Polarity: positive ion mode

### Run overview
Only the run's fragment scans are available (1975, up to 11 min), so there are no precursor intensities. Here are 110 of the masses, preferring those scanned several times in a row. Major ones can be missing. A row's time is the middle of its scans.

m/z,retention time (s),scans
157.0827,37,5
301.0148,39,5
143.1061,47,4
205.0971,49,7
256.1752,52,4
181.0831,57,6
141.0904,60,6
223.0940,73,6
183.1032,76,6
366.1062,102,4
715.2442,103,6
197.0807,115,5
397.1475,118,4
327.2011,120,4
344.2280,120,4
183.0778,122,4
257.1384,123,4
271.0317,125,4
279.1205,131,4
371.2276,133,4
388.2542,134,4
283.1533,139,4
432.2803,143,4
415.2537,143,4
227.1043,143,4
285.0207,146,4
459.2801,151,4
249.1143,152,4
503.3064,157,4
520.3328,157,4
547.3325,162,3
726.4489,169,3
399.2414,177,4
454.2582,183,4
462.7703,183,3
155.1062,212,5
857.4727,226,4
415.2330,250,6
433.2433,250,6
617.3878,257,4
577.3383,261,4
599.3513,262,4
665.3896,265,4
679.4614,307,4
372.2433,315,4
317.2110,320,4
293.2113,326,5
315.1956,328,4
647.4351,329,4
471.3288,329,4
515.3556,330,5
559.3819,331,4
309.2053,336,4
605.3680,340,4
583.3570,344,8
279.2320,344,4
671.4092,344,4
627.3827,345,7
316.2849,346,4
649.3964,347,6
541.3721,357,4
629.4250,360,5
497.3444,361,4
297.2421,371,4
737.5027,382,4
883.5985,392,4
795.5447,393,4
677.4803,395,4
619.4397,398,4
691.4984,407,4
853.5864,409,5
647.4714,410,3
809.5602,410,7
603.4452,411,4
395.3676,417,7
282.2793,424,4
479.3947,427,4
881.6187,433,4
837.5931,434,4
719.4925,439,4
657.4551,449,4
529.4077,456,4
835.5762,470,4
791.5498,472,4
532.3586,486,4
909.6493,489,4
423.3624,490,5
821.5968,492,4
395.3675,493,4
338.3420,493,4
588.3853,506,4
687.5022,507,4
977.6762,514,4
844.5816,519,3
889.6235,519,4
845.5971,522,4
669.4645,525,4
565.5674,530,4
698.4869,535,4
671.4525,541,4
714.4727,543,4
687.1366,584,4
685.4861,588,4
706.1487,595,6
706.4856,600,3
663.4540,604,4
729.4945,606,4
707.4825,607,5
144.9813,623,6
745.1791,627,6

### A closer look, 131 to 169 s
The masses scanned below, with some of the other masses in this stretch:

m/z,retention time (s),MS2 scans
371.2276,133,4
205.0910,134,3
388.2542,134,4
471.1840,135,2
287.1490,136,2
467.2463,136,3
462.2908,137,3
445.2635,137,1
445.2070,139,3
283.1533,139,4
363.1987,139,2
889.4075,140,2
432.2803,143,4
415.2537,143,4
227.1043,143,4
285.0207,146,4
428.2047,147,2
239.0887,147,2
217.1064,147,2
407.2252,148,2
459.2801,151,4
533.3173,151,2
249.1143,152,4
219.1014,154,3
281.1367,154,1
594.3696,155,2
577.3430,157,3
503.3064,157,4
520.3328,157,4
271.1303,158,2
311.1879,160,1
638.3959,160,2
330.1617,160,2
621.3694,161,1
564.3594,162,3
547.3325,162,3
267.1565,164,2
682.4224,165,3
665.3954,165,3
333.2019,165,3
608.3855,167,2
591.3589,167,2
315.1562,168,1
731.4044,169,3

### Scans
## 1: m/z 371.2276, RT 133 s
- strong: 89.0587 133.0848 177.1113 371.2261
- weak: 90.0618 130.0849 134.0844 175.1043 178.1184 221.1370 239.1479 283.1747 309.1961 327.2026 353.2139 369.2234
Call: Ion formula C16H35O9+; adduct and structure open. Class: Organooxygen compounds.
Fragment ions: 371.2261 C16H35O9+ precursor | 283.1747 C12H27O7+ | 239.1479 C10H23O6+ | 221.1370 C10H21O5+ | 177.1113 C8H17O4+ | 133.0848 C6H13O3+ | 89.0587 C4H9O2+

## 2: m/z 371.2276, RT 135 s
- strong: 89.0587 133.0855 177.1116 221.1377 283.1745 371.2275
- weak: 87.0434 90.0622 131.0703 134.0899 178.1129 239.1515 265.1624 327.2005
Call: Ion formula C16H35O9+; adduct and structure open. Class: Organooxygen compounds.
Fragment ions: 371.2275 C16H35O9+ precursor | 327.2005 C14H31O8+ | 283.1745 C12H27O7+ | 265.1624 C12H25O6+ | 221.1377 C10H21O5+ | 177.1116 C8H17O4+ | 133.0855 C6H13O3+ | 89.0587 C4H9O2+

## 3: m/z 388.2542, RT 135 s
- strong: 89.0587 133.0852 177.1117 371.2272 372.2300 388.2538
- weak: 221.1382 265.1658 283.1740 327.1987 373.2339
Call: C16H34O9, seen as [M+NH4]+; assigned to Octaethylene glycol, OCCOCCOCCOCCOCCOCCOCCOCCO. Class: Organooxygen compounds.
Structure candidates for C16H34O9 [M+NH4]+, most likely first: 90% Octaethylene glycol, OCCOCCOCCOCCOCCOCCOCCOCCO | 10% something else
Fragment ions: 388.2538 C16H38NO9+ precursor | 371.2272 C16H35O9+ | 177.1117 C8H17O4+ | 133.0852 C6H13O3+ | 89.0587 C4H9O2+

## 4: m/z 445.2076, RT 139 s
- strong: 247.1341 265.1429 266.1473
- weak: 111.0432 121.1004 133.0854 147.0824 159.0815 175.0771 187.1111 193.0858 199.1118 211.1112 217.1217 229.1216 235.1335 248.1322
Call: C21H32O10, [M+H]+: CC(C=CC1(O)C2(C)COC1(C)CC(OC1OC(CO)C(O)C(O)C1O)C2)=CC(=O)O or an isomer (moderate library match). Compound class: Lipids and lipid-like molecules > Prenol lipids.
Fragment ions: 265.1429 C15H21O4+ | 229.1216 C15H17O2+ | 217.1217 C14H17O2+ | 211.1112 C15H15O+ | 199.1118 C14H15O+ | 193.0858 C11H13O3+ | 187.1111 C13H15O+ | 111.0432 C6H7O2+

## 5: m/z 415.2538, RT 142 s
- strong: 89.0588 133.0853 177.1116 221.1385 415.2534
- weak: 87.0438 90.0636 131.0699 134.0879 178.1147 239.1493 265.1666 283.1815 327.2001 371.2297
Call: Nonaethylene glycol, C18H38O10, [M+H]+, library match (level 2). SMILES OCCOCCOCCOCCOCCOCCOCCOCCOCCO. Belongs to Organic oxygen compounds > Organooxygen compounds.
Fragment ions: 415.2534 C18H39O10+ precursor | 327.2001 C14H31O8+ | 177.1116 C8H17O4+ | 133.0853 C6H13O3+ | 131.0699 C6H11O3+ | 89.0588 C4H9O2+ | 87.0438 C4H7O2+

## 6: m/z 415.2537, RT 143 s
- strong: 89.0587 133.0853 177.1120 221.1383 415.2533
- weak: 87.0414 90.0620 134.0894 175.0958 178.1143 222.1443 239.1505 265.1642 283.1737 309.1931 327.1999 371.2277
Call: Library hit: Nonaethylene glycol; C18H38O10; [M+H]+; OCCOCCOCCOCCOCCOCCOCCOCCOCCO. (Organooxygen compounds).
Fragment ions: 415.2533 C18H39O10+ precursor | 327.1999 C14H31O8+ | 283.1737 C12H27O7+ | 265.1642 C12H25O6+ | 221.1383 C10H21O5+ | 177.1120 C8H17O4+ | 175.0958 C8H15O4+ | 133.0853 C6H13O3+ | 89.0587 C4H9O2+

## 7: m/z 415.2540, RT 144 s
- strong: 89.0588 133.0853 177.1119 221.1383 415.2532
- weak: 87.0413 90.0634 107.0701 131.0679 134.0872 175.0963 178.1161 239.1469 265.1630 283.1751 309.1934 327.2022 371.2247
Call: Level 2: Nonaethylene glycol | C18H38O10 | [M+H]+ | OCCOCCOCCOCCOCCOCCOCCOCCOCCO. (Organooxygen compounds).
Fragment ions: 415.2532 C18H39O10+ precursor | 371.2247 C16H35O9+ | 283.1751 C12H27O7+ | 265.1630 C12H25O6+ | 239.1469 C10H23O6+ | 221.1383 C10H21O5+ | 177.1119 C8H17O4+ | 175.0963 C8H15O4+ | 133.0853 C6H13O3+ | 107.0701 C4H11O3+ | 89.0588 C4H9O2+

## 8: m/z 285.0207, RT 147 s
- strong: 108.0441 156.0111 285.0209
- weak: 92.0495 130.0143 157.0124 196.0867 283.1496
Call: C10H9ClN4O2S, seen as [M+H]+; assigned to Sulfachloropyridazine, Nc1ccc(S(=O)(=O)Nc2ccc(Cl)nn2)cc1. Class: Benzene and substituted derivatives.
Structure candidates for C10H9ClN4O2S [M+H]+, most likely first: 90% Sulfachloropyridazine, Nc1ccc(S(=O)(=O)Nc2ccc(Cl)nn2)cc1 | 4% Sulfaclozine, Nc1ccc(S(=O)(=O)Nc2cncc(Cl)n2)cc1 | 6% something else
Fragment ions: 285.0209 C10H10ClN4O2S+ precursor | 156.0111 C6H6NO2S+ | 108.0441 C6H6NO+

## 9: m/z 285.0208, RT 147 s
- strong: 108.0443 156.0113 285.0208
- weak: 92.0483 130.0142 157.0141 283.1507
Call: C10H9ClN4O2S, seen as [M+H]+; assigned to Sulfachloropyridazine, Nc1ccc(S(=O)(=O)Nc2ccc(Cl)nn2)cc1. Class: Benzene and substituted derivatives.
Structure candidates for C10H9ClN4O2S [M+H]+, most likely first: 91% Sulfachloropyridazine, Nc1ccc(S(=O)(=O)Nc2ccc(Cl)nn2)cc1 | 4% Sulfaclozine, Nc1ccc(S(=O)(=O)Nc2cncc(Cl)n2)cc1 | 5% something else
Fragment ions: 285.0208 C10H10ClN4O2S+ precursor | 156.0113 C6H6NO2S+ | 108.0443 C6H6NO+ | 92.0483 C6H6N+

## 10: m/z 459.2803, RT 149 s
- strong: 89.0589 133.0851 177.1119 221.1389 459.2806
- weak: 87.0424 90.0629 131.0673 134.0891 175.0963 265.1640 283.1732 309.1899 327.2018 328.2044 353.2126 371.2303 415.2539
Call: Level 2: decaethylene glycol | C20H42O11 | [M+H]+ | OCCOCCOCCOCCOCCOCCOCCOCCOCCOCCO. (Organic oxygen compounds > Organooxygen compounds).
Fragment ions: 459.2806 C20H43O11+ precursor | 309.1899 C14H29O7+ | 283.1732 C12H27O7+ | 265.1640 C12H25O6+ | 177.1119 C8H17O4+ | 175.0963 C8H15O4+ | 133.0851 C6H13O3+ | 89.0589 C4H9O2+

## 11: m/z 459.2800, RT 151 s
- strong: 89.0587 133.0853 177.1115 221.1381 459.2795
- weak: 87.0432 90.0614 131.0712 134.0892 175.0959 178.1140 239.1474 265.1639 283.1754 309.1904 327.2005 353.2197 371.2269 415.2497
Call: Putatively decaethylene glycol (C20H42O11, [M+H]+): OCCOCCOCCOCCOCCOCCOCCOCCOCCOCCO. (Organic oxygen compounds / Organooxygen compounds).
Fragment ions: 459.2795 C20H43O11+ precursor | 371.2269 C16H35O9+ | 327.2005 C14H31O8+ | 309.1904 C14H29O7+ | 265.1639 C12H25O6+ | 239.1474 C10H23O6+ | 221.1381 C10H21O5+ | 177.1115 C8H17O4+ | 175.0959 C8H15O4+ | 133.0853 C6H13O3+ | 89.0587 C4H9O2+ | 87.0432 C4H7O2+

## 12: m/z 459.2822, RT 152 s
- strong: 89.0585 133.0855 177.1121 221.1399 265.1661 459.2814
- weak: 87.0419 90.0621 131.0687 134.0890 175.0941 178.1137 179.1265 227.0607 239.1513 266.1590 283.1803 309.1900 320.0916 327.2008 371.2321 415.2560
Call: decaethylene glycol, C20H42O11, [M+H]+, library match (level 2). SMILES OCCOCCOCCOCCOCCOCCOCCOCCOCCOCCO. (Organooxygen compounds).
Fragment ions: 459.2814 C20H43O11+ precursor | 327.2008 C14H31O8+ | 309.1900 C14H29O7+ | 179.1265 C8H19O4+ | 177.1121 C8H17O4+ | 133.0855 C6H13O3+ | 89.0585 C4H9O2+

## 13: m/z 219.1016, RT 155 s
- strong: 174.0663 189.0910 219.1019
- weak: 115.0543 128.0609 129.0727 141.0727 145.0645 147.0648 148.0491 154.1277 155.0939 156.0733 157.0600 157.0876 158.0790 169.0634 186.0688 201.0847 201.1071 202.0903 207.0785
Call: Ion formula C13H15O3+; adduct and structure open.
Fragment ions: 219.1019 C13H15O3+ precursor | 189.0910 C12H13O2+ | 174.0663 C11H10O2+• | 169.0634 C12H9O+ | 145.0645 C10H9O+ | 128.0609 C10H8+• | 115.0543 C9H7+

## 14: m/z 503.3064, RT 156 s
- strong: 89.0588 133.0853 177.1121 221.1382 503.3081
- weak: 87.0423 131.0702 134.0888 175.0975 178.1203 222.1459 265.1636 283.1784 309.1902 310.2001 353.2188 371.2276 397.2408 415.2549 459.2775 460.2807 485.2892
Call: undecaethylene glycol, C22H46O12, [M+H]+, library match (level 2). SMILES OCCOCCOCCOCCOCCOCCOCCOCCOCCOCCOCCO. Compound class: Organic oxygen compounds > Organooxygen compounds.
Fragment ions: 503.3081 C22H47O12+ precursor | 265.1636 C12H25O6+ | 221.1382 C10H21O5+ | 177.1121 C8H17O4+ | 133.0853 C6H13O3+ | 131.0702 C6H11O3+ | 89.0588 C4H9O2+

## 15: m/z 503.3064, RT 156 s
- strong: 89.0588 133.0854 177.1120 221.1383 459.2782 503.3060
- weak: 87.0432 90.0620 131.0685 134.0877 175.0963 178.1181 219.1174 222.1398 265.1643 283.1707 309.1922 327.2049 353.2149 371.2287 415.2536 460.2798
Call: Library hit: undecaethylene glycol; C22H46O12; [M+H]+; OCCOCCOCCOCCOCCOCCOCCOCCOCCOCCOCCO. Class: Organooxygen compounds.
Fragment ions: 503.3060 C22H47O12+ precursor | 265.1643 C12H25O6+ | 221.1383 C10H21O5+ | 177.1120 C8H17O4+ | 175.0963 C8H15O4+ | 133.0854 C6H13O3+ | 89.0588 C4H9O2+ | 87.0432 C4H7O2+

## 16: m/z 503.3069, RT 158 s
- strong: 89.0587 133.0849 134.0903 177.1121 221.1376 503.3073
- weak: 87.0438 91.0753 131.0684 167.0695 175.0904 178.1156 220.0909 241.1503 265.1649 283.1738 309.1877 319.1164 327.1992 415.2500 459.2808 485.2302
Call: Level 3: C22H46O12 | [M+H]+ | undecaethylene glycol or isomer | OCCOCCOCCOCCOCCOCCOCCOCCOCCOCCOCCO. Class: Organic oxygen compounds > Organooxygen compounds.
Fragment ions: 503.3073 C22H47O12+ precursor | 327.1992 C14H31O8+ | 283.1738 C12H27O7+ | 221.1376 C10H21O5+ | 177.1121 C8H17O4+ | 133.0849 C6H13O3+ | 89.0587 C4H9O2+ | 87.0438 C4H7O2+

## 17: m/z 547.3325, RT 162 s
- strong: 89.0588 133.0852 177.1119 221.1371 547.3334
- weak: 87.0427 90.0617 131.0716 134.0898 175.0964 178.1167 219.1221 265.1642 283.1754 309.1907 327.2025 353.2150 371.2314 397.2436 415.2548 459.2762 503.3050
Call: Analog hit: decaethylene glycol | OCCOCCOCCOCCOCCOCCOCCOCCOCCOCCO | [M+H]+ | delta +88.0524 | +C4H8O2. Formula C24H50O13, [M+H]+. The formula is firmer than the structure.
Fragment ions: 547.3334 C24H51O13+ precursor | 503.3050 C22H47O12+ | 459.2762 C20H43O11+ | 353.2150 C16H33O8+ | 309.1907 C14H29O7+ | 265.1642 C12H25O6+ | 221.1371 C10H21O5+ | 219.1221 C10H19O5+ | 177.1119 C8H17O4+ | 175.0964 C8H15O4+ | 133.0852 C6H13O3+ | 89.0588 C4H9O2+ | 87.0427 C4H7O2+

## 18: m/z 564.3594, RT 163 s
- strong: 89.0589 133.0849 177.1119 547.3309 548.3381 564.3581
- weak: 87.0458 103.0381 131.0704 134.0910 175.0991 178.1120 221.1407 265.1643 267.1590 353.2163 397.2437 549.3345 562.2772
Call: Appears at about the same time as scan 17, and together they fit one molecule, C24H50O13, as [M+H]+ there and [M+NH4]+ here. Tentative: dodecaethylene glycol (C24H50O13, [M+NH4]+), OCCOCCOCCOCCOCCOCCOCCOCCOCCOCCOCCOCCO, or a close isomer. (Organic oxygen compounds > Organooxygen compounds).
Fragment ions: 564.3581 C24H54NO13+ precursor | 547.3309 C24H51O13+ | 265.1643 C12H25O6+ | 177.1119 C8H17O4+ | 133.0849 C6H13O3+ | 131.0704 C6H11O3+ | 89.0589 C4H9O2+

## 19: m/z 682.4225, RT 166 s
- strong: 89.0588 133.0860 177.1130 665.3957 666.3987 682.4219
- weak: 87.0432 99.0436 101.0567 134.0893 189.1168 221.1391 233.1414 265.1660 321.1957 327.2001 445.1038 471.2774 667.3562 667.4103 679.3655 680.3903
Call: C29H64NO16+; most likely C29H60O16 as [M+NH4]+. No structure assigned.

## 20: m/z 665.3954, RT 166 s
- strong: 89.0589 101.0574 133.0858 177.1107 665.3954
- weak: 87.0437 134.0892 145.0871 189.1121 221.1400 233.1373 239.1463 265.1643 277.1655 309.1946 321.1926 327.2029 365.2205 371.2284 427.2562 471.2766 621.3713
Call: Appears at about the same time as scan 19, and the two masses fit one molecule, C29H60O16, as [M+NH4]+ there and [M+H]+ here. That would make the ion C29H61O16+.
Fragment ions: 665.3954 C29H61O16+ precursor | 471.2766 C21H43O11+ | 265.1643 C12H25O6+ | 233.1373 C11H21O5+ | 189.1121 C9H17O4+ | 177.1107 C8H17O4+ | 133.0858 C6H13O3+ | 89.0589 C4H9O2+ | 87.0437 C4H7O2+

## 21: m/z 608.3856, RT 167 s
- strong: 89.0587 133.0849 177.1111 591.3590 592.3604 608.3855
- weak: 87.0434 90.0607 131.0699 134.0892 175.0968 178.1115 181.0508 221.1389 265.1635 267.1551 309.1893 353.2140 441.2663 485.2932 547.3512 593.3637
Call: Ion formula C26H58NO14+; adduct and structure open. A better scan would help confirm this.

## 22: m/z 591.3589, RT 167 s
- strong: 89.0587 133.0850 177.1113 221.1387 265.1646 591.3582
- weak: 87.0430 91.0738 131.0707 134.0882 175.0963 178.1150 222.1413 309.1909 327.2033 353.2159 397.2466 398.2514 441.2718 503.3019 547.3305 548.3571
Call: Level 3: C26H54O14 | [M+H]+ | HO-PEG13-OH or isomer | OCCOCCOCCOCCOCCOCCOCCOCCOCCOCCOCCOCCOCCO.
Fragment ions: 591.3582 C26H55O14+ precursor | 265.1646 C12H25O6+ | 177.1113 C8H17O4+ | 175.0963 C8H15O4+ | 133.0850 C6H13O3+ | 89.0587 C4H9O2+ | 87.0430 C4H7O2+

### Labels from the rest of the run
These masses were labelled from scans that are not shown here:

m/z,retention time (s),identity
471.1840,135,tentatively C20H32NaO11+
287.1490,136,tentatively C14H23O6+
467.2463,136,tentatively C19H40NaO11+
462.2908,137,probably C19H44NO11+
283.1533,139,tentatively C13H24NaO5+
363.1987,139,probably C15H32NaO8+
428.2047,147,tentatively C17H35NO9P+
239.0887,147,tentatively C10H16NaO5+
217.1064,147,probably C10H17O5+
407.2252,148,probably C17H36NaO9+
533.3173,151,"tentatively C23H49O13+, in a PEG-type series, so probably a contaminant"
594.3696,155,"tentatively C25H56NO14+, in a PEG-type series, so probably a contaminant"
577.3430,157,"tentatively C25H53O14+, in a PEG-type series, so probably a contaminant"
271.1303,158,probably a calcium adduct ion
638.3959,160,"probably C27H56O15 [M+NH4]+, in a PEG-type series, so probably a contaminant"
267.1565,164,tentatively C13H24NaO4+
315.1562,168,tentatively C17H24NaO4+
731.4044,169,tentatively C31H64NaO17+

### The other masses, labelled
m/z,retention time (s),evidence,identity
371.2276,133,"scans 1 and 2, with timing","probably [M+H]+ of the molecule that gives 388.2542 (Octaethylene glycol), usually a lab contaminant"
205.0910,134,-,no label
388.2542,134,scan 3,"Octaethylene glycol, C16H34O9 [M+NH4]+, usually a lab contaminant"
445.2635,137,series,"probably an ethoxylated polymer, one of a series with steps of C2H4O"
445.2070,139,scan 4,"tentatively CC(C=CC1(O)C2(C)COC1(C)CC(OC1OC(CO)C(O)C(O)C1O)C2)=CC(=O)O or an isomer, C21H32O10 [M+H]+"
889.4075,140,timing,probably [2M+H]+ of the molecule that gives 445.2070 (C21H32O10)
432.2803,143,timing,"probably [M+NH4]+ of the molecule that gives 415.2537 (putatively Nonaethylene glycol), usually a lab contaminant"
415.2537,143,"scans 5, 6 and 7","putatively Nonaethylene glycol, C18H38O10 [M+H]+, usually a lab contaminant"
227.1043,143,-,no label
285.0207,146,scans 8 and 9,"Sulfachloropyridazine, C10H9ClN4O2S [M+H]+, often an added standard"
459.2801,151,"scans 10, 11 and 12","putatively decaethylene glycol, C20H42O11 [M+H]+, usually a lab contaminant"
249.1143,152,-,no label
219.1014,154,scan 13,C13H15O3+
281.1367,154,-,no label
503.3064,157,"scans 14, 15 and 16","putatively undecaethylene glycol, C22H46O12 [M+H]+, usually a lab contaminant"
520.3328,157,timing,"probably [M+NH4]+ of the molecule that gives 503.3064 (putatively undecaethylene glycol), usually a lab contaminant"
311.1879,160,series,"probably an ethoxylated polymer, one of a series with steps of C2H4O"
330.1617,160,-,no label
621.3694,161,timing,"probably [M+H]+ of the molecule that gives 638.3959 (C27H56O15), in a PEG-type series, so probably a contaminant"
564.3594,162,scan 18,"tentatively dodecaethylene glycol or an isomer, C24H50O13 [M+NH4]+, usually a lab contaminant"
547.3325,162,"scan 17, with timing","probably [M+H]+ of the molecule that gives 564.3594 (tentatively dodecaethylene glycol or an isomer), usually a lab contaminant"
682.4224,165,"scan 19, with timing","probably [M+NH4]+ of the molecule that gives 665.3954 (C29H60O16), in a PEG-type series, so probably a contaminant"
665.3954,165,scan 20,"probably C29H60O16 [M+H]+, in a PEG-type series, so probably a contaminant"
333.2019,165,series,"probably an ethoxylated polymer, one of a series with steps of C2H4O"
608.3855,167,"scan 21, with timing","probably [M+NH4]+ of the molecule that gives 591.3589 (tentatively HO-PEG13-OH or an isomer), usually a lab contaminant"
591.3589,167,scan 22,"tentatively HO-PEG13-OH or an isomer, C26H54O14 [M+H]+, usually a lab contaminant"

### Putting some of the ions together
- At 134 s, 2 masses probably come from one molecule, Octaethylene glycol (C16H34O9), usually a lab contaminant: 388.2542 [M+NH4]+ and 371.2276 [M+H]+.
- At 139 s, 2 masses probably come from one molecule, tentatively CC(C=CC1(O)C2(C)COC1(C)CC(OC1OC(CO)C(O)C(O)C1O)C2)=CC(=O)O or an isomer (C21H32O10): 445.2070 [M+H]+ and 889.4075 [2M+H]+.
- At 143 s, 2 masses probably come from one molecule, putatively Nonaethylene glycol (C18H38O10), usually a lab contaminant: 415.2537 [M+H]+ and 432.2803 [M+NH4]+.
- At 157 s, 2 masses probably come from one molecule, putatively undecaethylene glycol (C22H46O12), usually a lab contaminant: 503.3064 [M+H]+ and 520.3328 [M+NH4]+.
- At 160 s, 2 masses probably come from one molecule, C27H56O15, in a PEG-type series, so probably a contaminant: 638.3959 [M+NH4]+ and 621.3694 [M+H]+.
- At 162 s, 2 masses probably come from one molecule, tentatively dodecaethylene glycol or an isomer (C24H50O13), usually a lab contaminant: 564.3594 [M+NH4]+ and 547.3325 [M+H]+.
- At 165 s, 2 masses probably come from one molecule, C29H60O16, in a PEG-type series, so probably a contaminant: 665.3954 [M+H]+ and 682.4224 [M+NH4]+.
- At 167 s, 2 masses probably come from one molecule, tentatively HO-PEG13-OH or an isomer (C26H54O14), usually a lab contaminant: 591.3589 [M+H]+ and 608.3855 [M+NH4]+.